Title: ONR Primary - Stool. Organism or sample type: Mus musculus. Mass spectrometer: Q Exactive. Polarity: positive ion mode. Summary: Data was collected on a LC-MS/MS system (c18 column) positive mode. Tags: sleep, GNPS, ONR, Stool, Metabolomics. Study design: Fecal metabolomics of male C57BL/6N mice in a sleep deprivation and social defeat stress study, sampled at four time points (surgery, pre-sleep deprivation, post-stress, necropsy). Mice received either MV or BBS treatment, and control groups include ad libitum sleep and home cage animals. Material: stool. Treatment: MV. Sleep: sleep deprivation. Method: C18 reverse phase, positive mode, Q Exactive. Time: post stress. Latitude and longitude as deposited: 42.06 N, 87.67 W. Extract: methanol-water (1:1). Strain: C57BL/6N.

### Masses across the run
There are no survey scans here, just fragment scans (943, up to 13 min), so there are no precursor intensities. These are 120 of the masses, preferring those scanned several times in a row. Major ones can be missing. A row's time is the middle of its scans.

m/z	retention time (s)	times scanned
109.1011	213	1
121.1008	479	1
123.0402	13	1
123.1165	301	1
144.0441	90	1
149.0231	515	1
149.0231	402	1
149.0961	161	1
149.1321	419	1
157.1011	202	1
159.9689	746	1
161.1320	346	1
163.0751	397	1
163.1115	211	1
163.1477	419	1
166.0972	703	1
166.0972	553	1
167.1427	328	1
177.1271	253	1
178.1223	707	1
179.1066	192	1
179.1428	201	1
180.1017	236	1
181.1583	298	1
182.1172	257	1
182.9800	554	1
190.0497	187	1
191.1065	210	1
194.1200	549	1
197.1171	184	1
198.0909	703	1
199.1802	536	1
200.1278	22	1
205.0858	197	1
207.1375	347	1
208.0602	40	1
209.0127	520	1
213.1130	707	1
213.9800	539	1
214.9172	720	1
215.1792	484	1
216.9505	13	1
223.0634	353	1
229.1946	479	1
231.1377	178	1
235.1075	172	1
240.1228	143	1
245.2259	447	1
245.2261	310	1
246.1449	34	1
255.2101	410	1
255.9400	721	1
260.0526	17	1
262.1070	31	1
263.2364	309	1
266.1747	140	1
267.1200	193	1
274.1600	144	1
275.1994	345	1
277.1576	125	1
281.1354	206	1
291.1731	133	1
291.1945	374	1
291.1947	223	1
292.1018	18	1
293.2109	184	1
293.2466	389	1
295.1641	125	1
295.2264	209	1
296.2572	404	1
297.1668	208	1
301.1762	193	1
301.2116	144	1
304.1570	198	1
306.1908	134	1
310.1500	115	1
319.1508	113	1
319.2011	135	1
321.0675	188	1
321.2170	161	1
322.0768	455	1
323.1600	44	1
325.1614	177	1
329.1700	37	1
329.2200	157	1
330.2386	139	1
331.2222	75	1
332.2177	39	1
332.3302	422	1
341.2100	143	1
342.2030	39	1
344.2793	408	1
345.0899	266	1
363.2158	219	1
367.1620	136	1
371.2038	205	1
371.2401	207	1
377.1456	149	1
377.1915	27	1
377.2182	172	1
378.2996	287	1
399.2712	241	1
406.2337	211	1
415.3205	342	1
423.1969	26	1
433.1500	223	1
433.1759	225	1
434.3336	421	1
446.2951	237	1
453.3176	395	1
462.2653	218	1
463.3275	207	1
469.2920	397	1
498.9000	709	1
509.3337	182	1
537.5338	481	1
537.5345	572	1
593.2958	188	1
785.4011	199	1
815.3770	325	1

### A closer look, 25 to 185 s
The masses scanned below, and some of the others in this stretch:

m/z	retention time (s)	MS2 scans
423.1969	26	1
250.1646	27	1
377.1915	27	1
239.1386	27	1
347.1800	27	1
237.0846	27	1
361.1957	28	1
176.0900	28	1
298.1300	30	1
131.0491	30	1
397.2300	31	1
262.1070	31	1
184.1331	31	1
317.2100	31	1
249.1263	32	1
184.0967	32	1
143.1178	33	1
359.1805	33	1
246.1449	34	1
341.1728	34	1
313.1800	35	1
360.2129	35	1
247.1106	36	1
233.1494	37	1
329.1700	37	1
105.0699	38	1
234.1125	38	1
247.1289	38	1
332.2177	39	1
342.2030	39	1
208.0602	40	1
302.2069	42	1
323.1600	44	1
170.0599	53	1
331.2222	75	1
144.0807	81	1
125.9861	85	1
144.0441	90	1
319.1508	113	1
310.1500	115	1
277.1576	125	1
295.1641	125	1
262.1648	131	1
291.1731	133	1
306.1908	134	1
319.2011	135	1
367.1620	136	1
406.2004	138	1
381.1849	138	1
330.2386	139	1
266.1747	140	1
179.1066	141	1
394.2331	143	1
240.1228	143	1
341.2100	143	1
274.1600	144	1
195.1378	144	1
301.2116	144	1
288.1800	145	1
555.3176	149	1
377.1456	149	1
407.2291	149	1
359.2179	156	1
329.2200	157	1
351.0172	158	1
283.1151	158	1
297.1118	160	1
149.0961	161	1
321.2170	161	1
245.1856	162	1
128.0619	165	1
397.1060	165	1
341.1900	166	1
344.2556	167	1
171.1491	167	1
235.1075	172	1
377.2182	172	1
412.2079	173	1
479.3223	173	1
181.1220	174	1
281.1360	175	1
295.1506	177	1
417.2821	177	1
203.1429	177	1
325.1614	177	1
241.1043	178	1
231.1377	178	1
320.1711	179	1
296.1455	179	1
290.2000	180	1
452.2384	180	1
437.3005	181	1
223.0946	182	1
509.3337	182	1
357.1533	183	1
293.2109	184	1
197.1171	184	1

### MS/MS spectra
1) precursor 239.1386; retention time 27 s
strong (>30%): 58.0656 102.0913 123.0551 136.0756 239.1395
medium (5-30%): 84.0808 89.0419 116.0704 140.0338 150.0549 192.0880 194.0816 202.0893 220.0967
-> Best ion formula, uncertain: C12H19N2O3+.
Peak assignments: 58.0656 = C3H8N+ | 84.0808 = C5H10N+ | 102.0913 = C5H12NO+ | 116.0704 = C5H10NO2+ | 123.0551 = C6H7N2O+ | 136.0756 = C8H10NO+ | 140.0338 = C6H6NO3+ (C6H13N lost) | 150.0549 = C8H8NO2+ (C4H11NO lost) | 194.0816 = C10H12NO3+ (C2H7N lost) | 239.1395 = C12H19N2O3+ (precursor)

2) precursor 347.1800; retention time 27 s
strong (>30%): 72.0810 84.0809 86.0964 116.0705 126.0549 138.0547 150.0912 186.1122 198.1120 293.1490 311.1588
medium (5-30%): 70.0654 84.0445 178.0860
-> Likely formula C15H26N2O7 ([M+H]+, ion C15H27N2O7+). A better scan would help confirm this.
Peak assignments: 70.0654 = C4H8N+ | 72.0810 = C4H10N+ | 84.0445 = C4H6NO+ | 84.0809 = C5H10N+ | 86.0964 = C5H12N+ | 116.0705 = C5H10NO2+ | 126.0549 = C6H8NO2+ | 138.0547 = C7H8NO2+ | 150.0912 = C9H12NO+ | 178.0860 = C10H12NO2+ | 186.1122 = C9H16NO3+ | 198.1120 = C10H16NO3+ | 293.1490 = C15H21N2O4+ (3 H2O lost) | 311.1588 = C15H23N2O5+ (2 H2O lost)

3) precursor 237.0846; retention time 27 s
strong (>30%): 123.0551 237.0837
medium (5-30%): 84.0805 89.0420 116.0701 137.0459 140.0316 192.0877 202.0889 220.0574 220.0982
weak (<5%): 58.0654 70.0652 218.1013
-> Best ion formula, uncertain: C9H14N2NaO4+.
Peak assignments: 58.0654 = C3H8N+ | 70.0652 = C4H8N+ | 84.0805 = C5H10N+ | 116.0701 = C5H10NO2+ | 123.0551 = C6H7N2O+ | 140.0316 = C4H7NNaO3+ (C5H7NO lost) | 220.0574 = C9H11NNaO4+ (NH3 lost) | 237.0837 = C9H14N2NaO4+ (precursor)

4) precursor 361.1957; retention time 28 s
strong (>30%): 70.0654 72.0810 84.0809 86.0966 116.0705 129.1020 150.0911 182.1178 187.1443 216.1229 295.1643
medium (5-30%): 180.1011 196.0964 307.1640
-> Best ion formula, uncertain: C16H29N2O7+.
Peak assignments: 70.0654 = C4H8N+ | 72.0810 = C4H10N+ | 84.0809 = C5H10N+ | 86.0966 = C5H12N+ | 116.0705 = C5H10NO2+ | 129.1020 = C6H13N2O+ | 150.0911 = C9H12NO+ | 180.1011 = C10H14NO2+ | 182.1178 = C10H16NO2+ | 187.1443 = C9H19N2O2+ | 196.0964 = C10H14NO3+ | 216.1229 = C10H18NO4+ | 295.1643 = C15H23N2O4+ | 307.1640 = C16H23N2O4+ (3 H2O lost)

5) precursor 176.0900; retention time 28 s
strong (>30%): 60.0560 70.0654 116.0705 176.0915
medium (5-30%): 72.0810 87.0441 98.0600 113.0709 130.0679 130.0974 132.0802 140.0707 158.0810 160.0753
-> Fragments with one fitting formula: 158.0810 C7H12NO3+, 130.0974 C5H12N3O+, 116.0705 C5H10NO2+, 113.0709 C5H9N2O+, 98.0600 C5H8NO+, 87.0441 C4H7O2+, 72.0810 C4H10N+, 70.0654 C4H8N+. Commonly read as 70.0654 (proline immonium), though other structures fit. Formula: undetermined. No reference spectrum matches.

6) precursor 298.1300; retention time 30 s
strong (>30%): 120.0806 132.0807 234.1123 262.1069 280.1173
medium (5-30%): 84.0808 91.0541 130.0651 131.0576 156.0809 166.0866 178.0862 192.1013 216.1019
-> Fragments with one fitting formula: 166.0866 C9H12NO2+, 156.0809 C11H10N+, 132.0807 C9H10N+, 130.0651 C9H8N+, 120.0806 C8H10N+, 91.0541 C7H7+, 84.0808 C5H10N+. Commonly read as 120.0806 (phenylalanine immonium), 91.0541 (benzyl or tropylium), 84.0808 (lysine or pipecolate immonium), though other structures fit. Formula: undetermined. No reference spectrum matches.

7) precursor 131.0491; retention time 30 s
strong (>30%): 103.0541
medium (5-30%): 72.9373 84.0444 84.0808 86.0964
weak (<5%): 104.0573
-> Losses from the precursor: CO to 103.0541. Fragments with one fitting formula: 103.0541 C8H7+, 84.0808 C5H10N+. Commonly read as 84.0808 (lysine or pipecolate immonium), though other structures fit. Formula: undetermined. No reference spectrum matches.

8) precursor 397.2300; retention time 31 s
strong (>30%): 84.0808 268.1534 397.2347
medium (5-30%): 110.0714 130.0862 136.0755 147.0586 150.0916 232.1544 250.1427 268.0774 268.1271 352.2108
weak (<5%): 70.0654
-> Fragments with one fitting formula: 150.0916 C9H12NO+, 136.0755 C8H10NO+, 130.0862 C6H12NO2+, 84.0808 C5H10N+, 70.0654 C4H8N+. Commonly read as 84.0808 (lysine or pipecolate immonium), though other structures fit. Formula: undetermined. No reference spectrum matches.

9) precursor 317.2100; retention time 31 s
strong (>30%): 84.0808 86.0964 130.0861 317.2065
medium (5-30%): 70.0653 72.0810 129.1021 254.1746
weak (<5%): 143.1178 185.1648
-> Fragments with one fitting formula: 129.1021 C6H13N2O+, 86.0964 C5H12N+, 84.0808 C5H10N+, 72.0810 C4H10N+, 70.0653 C4H8N+. Commonly read as 86.0964 (leucine or isoleucine immonium), 84.0808 (lysine or pipecolate immonium), though other structures fit. Formula: undetermined. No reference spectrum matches.

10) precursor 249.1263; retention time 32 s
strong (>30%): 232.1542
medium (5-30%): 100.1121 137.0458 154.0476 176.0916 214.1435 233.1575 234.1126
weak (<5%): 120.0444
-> The ion is C10H21N2O3S+. A better scan would help confirm this. Much of the strong signal is not assigned to this ion.

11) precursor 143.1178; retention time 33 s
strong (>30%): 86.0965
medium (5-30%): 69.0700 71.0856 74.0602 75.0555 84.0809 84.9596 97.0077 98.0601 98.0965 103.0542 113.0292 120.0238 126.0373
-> Likely formula C7H14N2O ([M+H]+, ion C7H15N2O+).
Peak assignments: 69.0700 = C5H9+ (C2H6N2O lost) | 71.0856 = C5H11+ (C2H4N2O lost) | 74.0602 = C3H8NO+ (C4H7N lost) | 75.0555 = C2H7N2O+ (C5H8 lost) | 84.0809 = C5H10N+ (C2H5NO lost) | 86.0965 = C5H12N+ (C2H3NO lost) | 98.0601 = C5H8NO+ (C2H7N lost) | 98.0965 = C6H12N+ (CH3NO lost)

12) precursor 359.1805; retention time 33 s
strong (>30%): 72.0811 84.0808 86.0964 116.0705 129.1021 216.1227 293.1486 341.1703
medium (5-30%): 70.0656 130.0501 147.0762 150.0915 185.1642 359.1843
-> Best ion formula, uncertain: C16H27N2O7+. A better scan would help confirm this.
Peak assignments: 70.0656 = C4H8N+ | 72.0811 = C4H10N+ | 84.0808 = C5H10N+ | 86.0964 = C5H12N+ | 116.0705 = C5H10NO2+ | 129.1021 = C6H13N2O+ | 130.0501 = C5H8NO3+ | 147.0762 = C5H11N2O3+ | 150.0915 = C9H12NO+ | 185.1642 = C10H21N2O+ | 216.1227 = C10H18NO4+ | 293.1486 = C15H21N2O4+ | 341.1703 = C16H25N2O6+ (H2O lost) | 359.1843 = C16H27N2O7+ (precursor)

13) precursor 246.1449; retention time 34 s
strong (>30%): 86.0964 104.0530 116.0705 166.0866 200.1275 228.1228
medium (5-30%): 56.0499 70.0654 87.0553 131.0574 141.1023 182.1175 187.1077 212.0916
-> Likely formula C10H19N3O4 ([M+H]+, ion C10H20N3O4+). Likely class: Carboxylic acids and derivatives.
Peak assignments: 56.0499 = C3H6N+ | 70.0654 = C4H8N+ | 86.0964 = C5H12N+ | 87.0553 = C3H7N2O+ | 116.0705 = C5H10NO2+ | 141.1023 = C7H13N2O+ | 166.0866 = C9H12NO2+ | 187.1077 = C8H15N2O3+ (C2H5NO lost)

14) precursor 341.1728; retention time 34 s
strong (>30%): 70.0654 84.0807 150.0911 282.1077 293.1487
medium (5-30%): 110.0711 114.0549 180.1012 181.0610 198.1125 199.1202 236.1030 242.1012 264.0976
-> Fragments with one fitting formula: 150.0911 C9H12NO+, 114.0549 C5H8NO2+, 110.0711 C5H8N3+, 84.0807 C5H10N+, 70.0654 C4H8N+. Commonly read as 110.0711 (histidine immonium), 84.0807 (lysine or pipecolate immonium), 70.0654 (proline immonium), though other structures fit. Formula: undetermined. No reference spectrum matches.

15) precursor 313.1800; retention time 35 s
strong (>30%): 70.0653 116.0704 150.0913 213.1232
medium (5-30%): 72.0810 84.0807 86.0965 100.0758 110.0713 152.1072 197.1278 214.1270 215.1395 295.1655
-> Fragments with one fitting formula: 152.1072 C9H14NO+, 150.0913 C9H12NO+, 110.0713 C5H8N3+, 100.0758 C5H10NO+, 86.0965 C5H12N+, 84.0807 C5H10N+, 72.0810 C4H10N+, 70.0653 C4H8N+. Commonly read as 110.0713 (histidine immonium), 84.0807 (lysine or pipecolate immonium), 70.0653 (proline immonium), though other structures fit. Formula: undetermined. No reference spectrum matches.

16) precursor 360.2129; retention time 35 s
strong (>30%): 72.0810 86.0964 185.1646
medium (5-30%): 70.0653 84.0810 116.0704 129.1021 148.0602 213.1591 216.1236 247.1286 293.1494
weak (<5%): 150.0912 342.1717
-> Likely formula C16H29N3O6 ([M+H]+, ion C16H30N3O6+). Likely class: Polypeptides.
Peak assignments: 70.0653 = C4H8N+ | 72.0810 = C4H10N+ | 84.0810 = C5H10N+ | 86.0964 = C5H12N+ | 116.0704 = C5H10NO2+ | 129.1021 = C6H13N2O+ | 148.0602 = C5H10NO4+ | 150.0912 = C9H12NO+ | 185.1646 = C10H21N2O+ | 213.1591 = C11H21N2O2+ | 216.1236 = C10H18NO4+ | 247.1286 = C10H19N2O5+ | 293.1494 = C15H21N2O4+
Candidates for C16H29N3O6 [M+H]+, with the chance of each: Val-Ile-Glu, CCC(C)C(NC(=O)C(N)C(C)C)C(=O)NC(CCC(=O)O)C(=O)O (6%) | Leu-Val-Glu, CC(C)CC(N)C(=O)NC(C(=O)NC(CCC(=O)O)C(=O)O)C(C)C (4%) | Ile-Val-Glu, CCC(C)C(N)C(=O)NC(C(=O)NC(CCC(=O)O)C(=O)O)C(C)C (4%) | not listed (86%)

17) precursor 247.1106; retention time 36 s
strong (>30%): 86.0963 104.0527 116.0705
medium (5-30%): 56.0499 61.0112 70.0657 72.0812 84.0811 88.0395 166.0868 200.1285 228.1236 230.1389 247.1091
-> [M+H]+ of C10H18N2O3S; probably Methionylproline, CSCCC(N)C(=O)N1CCCC1C(=O)O or a near isomer. Likely class: Carboxylic acids and derivatives.
Peak assignments: 56.0499 = C3H6N+ | 61.0112 = C2H5S+ | 70.0657 = C4H8N+ | 72.0812 = C4H10N+ | 84.0811 = C5H10N+ | 86.0963 = C5H12N+ | 88.0395 = C3H6NO2+ | 104.0527 = C4H10NS+ | 116.0705 = C5H10NO2+ | 166.0868 = C9H12NO2+ | 200.1285 = C10H18NO3+ (HNS lost) | 247.1091 = C10H19N2O3S+ (precursor)

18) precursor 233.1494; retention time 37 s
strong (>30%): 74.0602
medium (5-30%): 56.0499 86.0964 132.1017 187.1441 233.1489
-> Likely formula C10H20N2O4 ([M+H]+, ion C10H21N2O4+). Likely class: Carboxylic acids and derivatives.
Peak assignments: 56.0499 = C3H6N+ | 74.0602 = C3H8NO+ | 86.0964 = C5H12N+ | 132.1017 = C6H14NO2+ | 187.1441 = C9H19N2O2+ (CH2O2 lost) | 233.1489 = C10H21N2O4+ (precursor)

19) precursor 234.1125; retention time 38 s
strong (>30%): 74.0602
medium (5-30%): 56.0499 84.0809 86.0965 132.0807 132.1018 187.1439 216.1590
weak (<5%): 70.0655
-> Tentative formulas, best first: C13H16NO3+ 0.68. The first would be C13H15NO3 as [M+H]+. Assuming C13H16NO3+: assigned product ions: 132.0807 C9H10N+, 86.0965 C5H12N+, 84.0809 C5H10N+, 74.0602 C3H8NO+, 70.0655 C4H8N+, 56.0499 C3H6N+. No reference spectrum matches.

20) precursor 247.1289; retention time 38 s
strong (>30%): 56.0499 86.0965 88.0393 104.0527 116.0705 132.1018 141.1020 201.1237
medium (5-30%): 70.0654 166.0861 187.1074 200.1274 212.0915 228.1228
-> [M+H]+ of C10H18N2O5; a weak lead is Asp-Ile, CCC(C)C(NC(=O)C(N)CC(=O)O)C(=O)O or something close to it. Likely class: Carboxylic acids and derivatives.
Peak assignments: 56.0499 = C3H6N+ | 70.0654 = C4H8N+ | 86.0965 = C5H12N+ | 88.0393 = C3H6NO2+ | 116.0705 = C5H10NO2+ | 132.1018 = C6H14NO2+ | 141.1020 = C7H13N2O+ | 166.0861 = C9H12NO2+ | 187.1074 = C8H15N2O3+ (C2H4O2 lost) | 201.1237 = C9H17N2O3+ (CH2O2 lost) | 212.0915 = C10H14NO4+ (H2O + NH3 lost)

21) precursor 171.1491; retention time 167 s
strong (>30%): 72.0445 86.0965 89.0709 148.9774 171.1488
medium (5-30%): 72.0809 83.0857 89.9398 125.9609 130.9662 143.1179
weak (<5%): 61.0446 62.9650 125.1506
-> Likely formula C9H18N2O ([M+H]+, ion C9H19N2O+).
Peak assignments: 72.0445 = C3H6NO+ (C6H13N lost) | 72.0809 = C4H10N+ (C5H9NO lost) | 83.0857 = C6H11+ (C3H8N2O lost) | 86.0965 = C5H12N+ (C4H7NO lost) | 89.0709 = C3H9N2O+ (C6H10 lost) | 143.1179 = C7H15N2O+ (C2H4 lost) | 171.1488 = C9H19N2O+ (precursor)

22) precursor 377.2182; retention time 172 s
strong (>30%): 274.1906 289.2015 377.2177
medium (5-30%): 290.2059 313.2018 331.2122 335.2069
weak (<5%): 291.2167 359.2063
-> Losses from the precursor: C2H2O to 335.2069, CH2O2 to 331.2122. Tentative formulas, best first: C19H29N4O4+ 0.46. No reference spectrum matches.

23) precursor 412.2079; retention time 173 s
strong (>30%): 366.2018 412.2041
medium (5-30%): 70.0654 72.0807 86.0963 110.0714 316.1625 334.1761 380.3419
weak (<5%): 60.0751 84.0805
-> Losses from the precursor: CH2O2 to 366.2018. Fragments with one fitting formula: 86.0963 C5H12N+, 72.0807 C4H10N+, 70.0654 C4H8N+. Tentative formulas, best first: C19H30N3O7+ 0.49. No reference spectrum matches.

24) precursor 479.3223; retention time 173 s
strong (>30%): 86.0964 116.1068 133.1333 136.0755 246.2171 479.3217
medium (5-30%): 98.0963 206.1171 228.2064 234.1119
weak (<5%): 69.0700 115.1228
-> Tentative formulas, best first: C25H43N4O5+ 0.55. The first would be C25H42N4O5 as [M+H]+. Assuming C25H43N4O5+: fragment formulas: 246.2171 C12H28N3O2+, 234.1119 C13H16NO3+, 228.2064 C12H26N3O+, 206.1171 C12H16NO2+, 136.0755 C8H10NO+, 133.1333 C6H17N2O+, 116.1068 C6H14NO+, 115.1228 C6H15N2+, 98.0963 C6H12N+, 86.0964 C5H12N+, 69.0700 C5H9+. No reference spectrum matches.

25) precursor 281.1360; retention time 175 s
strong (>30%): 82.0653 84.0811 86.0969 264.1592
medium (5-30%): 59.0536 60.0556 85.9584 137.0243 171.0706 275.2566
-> Fragments with one fitting formula: 86.0969 C5H12N+, 84.0811 C5H10N+, 82.0653 C5H8N+. Commonly read as 86.0969 (leucine or isoleucine immonium), 84.0811 (lysine or pipecolate immonium), though other structures fit. Formula: undetermined. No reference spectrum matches.

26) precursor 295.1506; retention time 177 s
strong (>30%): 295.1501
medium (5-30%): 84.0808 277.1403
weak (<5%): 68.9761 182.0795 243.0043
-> Losses from the precursor: H2O to 277.1403. Fragments with one fitting formula: 84.0808 C5H10N+. Commonly read as 84.0808 (lysine or pipecolate immonium), though other structures fit. Formula: undetermined. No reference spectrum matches.

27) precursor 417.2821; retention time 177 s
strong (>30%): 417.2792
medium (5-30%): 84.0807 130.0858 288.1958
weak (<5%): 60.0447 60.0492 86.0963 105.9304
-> Fragments with one fitting formula: 86.0963 C5H12N+, 84.0807 C5H10N+, 60.0447 C2H6NO+. Commonly read as 86.0963 (leucine or isoleucine immonium), 84.0807 (lysine or pipecolate immonium), though other structures fit. Formula: undetermined. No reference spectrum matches.

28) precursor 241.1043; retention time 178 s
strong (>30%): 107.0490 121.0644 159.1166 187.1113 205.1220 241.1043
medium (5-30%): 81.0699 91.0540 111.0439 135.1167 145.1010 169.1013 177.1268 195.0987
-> Best ion formula, uncertain: C10H18NaO5+. This ion alone may not settle the call.
Peak assignments: 81.0699 = C6H9+ | 91.0540 = C7H7+ | 107.0490 = C7H7O+ | 111.0439 = C6H7O2+ | 121.0644 = C8H9O+ | 195.0987 = C9H16NaO3+ (CH2O2 lost) | 241.1043 = C10H18NaO5+ (precursor)

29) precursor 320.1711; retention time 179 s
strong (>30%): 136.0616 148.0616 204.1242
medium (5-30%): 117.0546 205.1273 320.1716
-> Likely formula C15H21N5O3 ([M+H]+, ion C15H22N5O3+).
Peak assignments: 117.0546 = C5H9O3+ | 136.0616 = C5H6N5+ | 148.0616 = C6H6N5+ | 204.1242 = C10H14N5+ | 320.1716 = C15H22N5O3+ (precursor)

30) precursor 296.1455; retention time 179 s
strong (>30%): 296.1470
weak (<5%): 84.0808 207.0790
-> [M+H]+ of C19H21NS; best candidate, uncertain: CSc1ccc(C2CN3CCCC3c3ccccc32)cc1. A better scan would help confirm this.
Peak assignments: 84.0808 = C5H10N+ | 296.1470 = C19H22NS+ (precursor)
Candidates for C19H21NS [M+H]+, with the chance of each: CSc1ccc(C2CN3CCCC3c3ccccc32)cc1 (59%) | not listed (41%)

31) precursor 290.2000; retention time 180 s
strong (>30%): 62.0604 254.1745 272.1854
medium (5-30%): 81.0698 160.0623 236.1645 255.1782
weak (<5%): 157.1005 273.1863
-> Fragments with one fitting formula: 81.0698 C6H9+, 62.0604 C2H8NO+. Formula: undetermined. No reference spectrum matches.

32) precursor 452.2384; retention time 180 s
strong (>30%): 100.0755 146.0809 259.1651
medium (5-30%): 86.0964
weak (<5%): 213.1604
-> Likely formula C22H33N3O7 ([M+H]+, ion C22H34N3O7+). Likely class: Carboxylic acids and derivatives.
Peak assignments: 86.0964 = C5H12N+ | 100.0755 = C5H10NO+ | 146.0809 = C6H12NO3+ | 213.1604 = C11H21N2O2+ | 259.1651 = C12H23N2O4+

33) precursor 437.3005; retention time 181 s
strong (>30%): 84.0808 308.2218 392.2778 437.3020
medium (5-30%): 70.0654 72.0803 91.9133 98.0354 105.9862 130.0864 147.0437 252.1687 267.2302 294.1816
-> Tentative formulas, best first: C24H41N2O5+ 0.75. The first would be C24H40N2O5 as [M+H]+. Assuming C24H41N2O5+: assigned product ions: 392.2778 C23H38NO4+, 308.2218 C18H30NO3+, 147.0437 C9H7O2+, 130.0864 C6H12NO2+, 84.0808 C5H10N+, 72.0803 C4H10N+, 70.0654 C4H8N+. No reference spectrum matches.

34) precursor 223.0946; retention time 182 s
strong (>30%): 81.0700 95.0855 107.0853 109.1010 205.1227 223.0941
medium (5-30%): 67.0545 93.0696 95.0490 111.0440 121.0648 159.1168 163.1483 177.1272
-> Likely formula C10H16O4 ([M+Na]+, ion C10H16NaO4+).
Peak assignments: 67.0545 = C5H7+ | 81.0700 = C6H9+ | 93.0696 = C7H9+ | 95.0490 = C6H7O+ | 95.0855 = C7H11+ | 107.0853 = C8H11+ | 109.1010 = C8H13+ | 111.0440 = C6H7O2+ | 121.0648 = C8H9O+ | 223.0941 = C10H16NaO4+ (precursor)

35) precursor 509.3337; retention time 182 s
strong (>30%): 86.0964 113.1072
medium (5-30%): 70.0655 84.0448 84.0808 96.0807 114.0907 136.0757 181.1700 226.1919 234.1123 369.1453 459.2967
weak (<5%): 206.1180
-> Fragments with one fitting formula: 136.0757 C8H10NO+, 113.1072 C6H13N2+, 96.0807 C6H10N+, 86.0964 C5H12N+, 84.0808 C5H10N+, 84.0448 C4H6NO+, 70.0655 C4H8N+. Commonly read as 136.0757 (tyrosine immonium), 86.0964 (leucine or isoleucine immonium), though other structures fit. Tentative formulas, best first: C24H50N2O7P+ 0.15. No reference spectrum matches.

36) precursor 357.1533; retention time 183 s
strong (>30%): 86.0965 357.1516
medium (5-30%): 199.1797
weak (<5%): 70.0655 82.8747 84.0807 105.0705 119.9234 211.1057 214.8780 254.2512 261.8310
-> Fragments with one fitting formula: 86.0965 C5H12N+, 84.0807 C5H10N+, 70.0655 C4H8N+. Commonly read as 86.0965 (leucine or isoleucine immonium), though other structures fit. Formula: undetermined. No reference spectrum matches.

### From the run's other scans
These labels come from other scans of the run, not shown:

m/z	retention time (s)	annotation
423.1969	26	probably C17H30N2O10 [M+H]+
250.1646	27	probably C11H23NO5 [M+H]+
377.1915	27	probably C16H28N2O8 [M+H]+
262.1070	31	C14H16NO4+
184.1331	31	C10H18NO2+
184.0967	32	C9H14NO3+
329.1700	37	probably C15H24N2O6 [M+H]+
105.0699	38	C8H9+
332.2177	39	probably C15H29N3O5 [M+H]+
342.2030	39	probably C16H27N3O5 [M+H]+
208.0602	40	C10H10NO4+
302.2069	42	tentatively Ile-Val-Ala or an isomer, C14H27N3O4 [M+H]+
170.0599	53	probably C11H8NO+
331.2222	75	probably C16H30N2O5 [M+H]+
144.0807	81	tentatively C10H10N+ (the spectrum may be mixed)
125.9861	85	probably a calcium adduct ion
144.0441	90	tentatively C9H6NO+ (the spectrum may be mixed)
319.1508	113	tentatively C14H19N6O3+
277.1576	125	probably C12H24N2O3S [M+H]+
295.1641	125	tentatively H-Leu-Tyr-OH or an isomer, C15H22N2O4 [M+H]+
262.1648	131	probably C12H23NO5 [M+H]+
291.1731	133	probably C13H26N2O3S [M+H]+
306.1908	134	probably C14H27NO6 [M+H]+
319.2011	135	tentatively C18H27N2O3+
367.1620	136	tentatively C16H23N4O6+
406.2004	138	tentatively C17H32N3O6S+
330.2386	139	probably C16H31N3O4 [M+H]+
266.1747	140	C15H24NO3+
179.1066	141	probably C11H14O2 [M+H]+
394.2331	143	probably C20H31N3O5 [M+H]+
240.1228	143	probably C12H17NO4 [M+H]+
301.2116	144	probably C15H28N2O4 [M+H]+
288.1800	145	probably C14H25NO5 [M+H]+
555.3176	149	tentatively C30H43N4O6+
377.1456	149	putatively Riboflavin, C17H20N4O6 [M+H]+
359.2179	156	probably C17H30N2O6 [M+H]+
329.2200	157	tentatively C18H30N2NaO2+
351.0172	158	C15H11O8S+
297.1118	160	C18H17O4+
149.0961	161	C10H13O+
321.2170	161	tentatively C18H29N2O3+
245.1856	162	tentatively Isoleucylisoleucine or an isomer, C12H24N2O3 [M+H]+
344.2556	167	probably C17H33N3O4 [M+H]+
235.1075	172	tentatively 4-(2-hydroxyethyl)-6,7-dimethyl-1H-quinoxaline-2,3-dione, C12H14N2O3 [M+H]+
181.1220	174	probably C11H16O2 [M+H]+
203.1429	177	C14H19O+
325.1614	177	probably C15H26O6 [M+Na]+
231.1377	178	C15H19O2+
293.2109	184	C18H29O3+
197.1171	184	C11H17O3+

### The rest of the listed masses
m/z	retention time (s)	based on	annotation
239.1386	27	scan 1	tentatively C12H19N2O3+
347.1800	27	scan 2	probably C15H26N2O7 [M+H]+
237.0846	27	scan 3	tentatively C9H14N2NaO4+
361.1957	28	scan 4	tentatively C16H29N2O7+
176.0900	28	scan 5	unknown
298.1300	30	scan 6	unknown
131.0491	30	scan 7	unknown
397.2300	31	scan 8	unknown
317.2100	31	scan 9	unknown
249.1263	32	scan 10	probably C10H21N2O3S+ (the spectrum may be mixed)
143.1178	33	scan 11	probably C7H14N2O [M+H]+
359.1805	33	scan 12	tentatively C16H27N2O7+
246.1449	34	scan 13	probably C10H19N3O4 [M+H]+
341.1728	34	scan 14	unknown
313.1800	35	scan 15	unknown
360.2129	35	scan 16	probably C16H29N3O6 [M+H]+
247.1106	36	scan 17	likely Methionylproline or an isomer, C10H18N2O3S [M+H]+
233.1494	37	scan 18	probably C10H20N2O4 [M+H]+
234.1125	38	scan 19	unknown
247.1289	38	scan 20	tentatively Asp-Ile or an isomer, C10H18N2O5 [M+H]+
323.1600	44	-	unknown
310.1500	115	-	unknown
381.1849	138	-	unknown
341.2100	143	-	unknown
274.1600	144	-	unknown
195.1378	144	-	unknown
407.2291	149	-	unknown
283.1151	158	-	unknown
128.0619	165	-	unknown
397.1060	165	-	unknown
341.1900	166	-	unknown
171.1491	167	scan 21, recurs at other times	probably C9H18N2O [M+H]+ (perhaps background, or a peak's tail)
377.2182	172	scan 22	unknown
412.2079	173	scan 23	unknown
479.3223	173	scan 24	unknown
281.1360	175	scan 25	unknown
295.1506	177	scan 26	unknown
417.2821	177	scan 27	unknown
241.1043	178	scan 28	tentatively C10H18NaO5+
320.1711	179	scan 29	probably C15H21N5O3 [M+H]+
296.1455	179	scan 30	tentatively CSc1ccc(C2CN3CCCC3c3ccccc32)cc1, C19H21NS [M+H]+
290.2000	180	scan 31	unknown
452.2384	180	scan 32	probably C22H33N3O7 [M+H]+
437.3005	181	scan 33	unknown
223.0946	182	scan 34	probably C10H16O4 [M+Na]+
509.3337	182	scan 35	unknown
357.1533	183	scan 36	unknown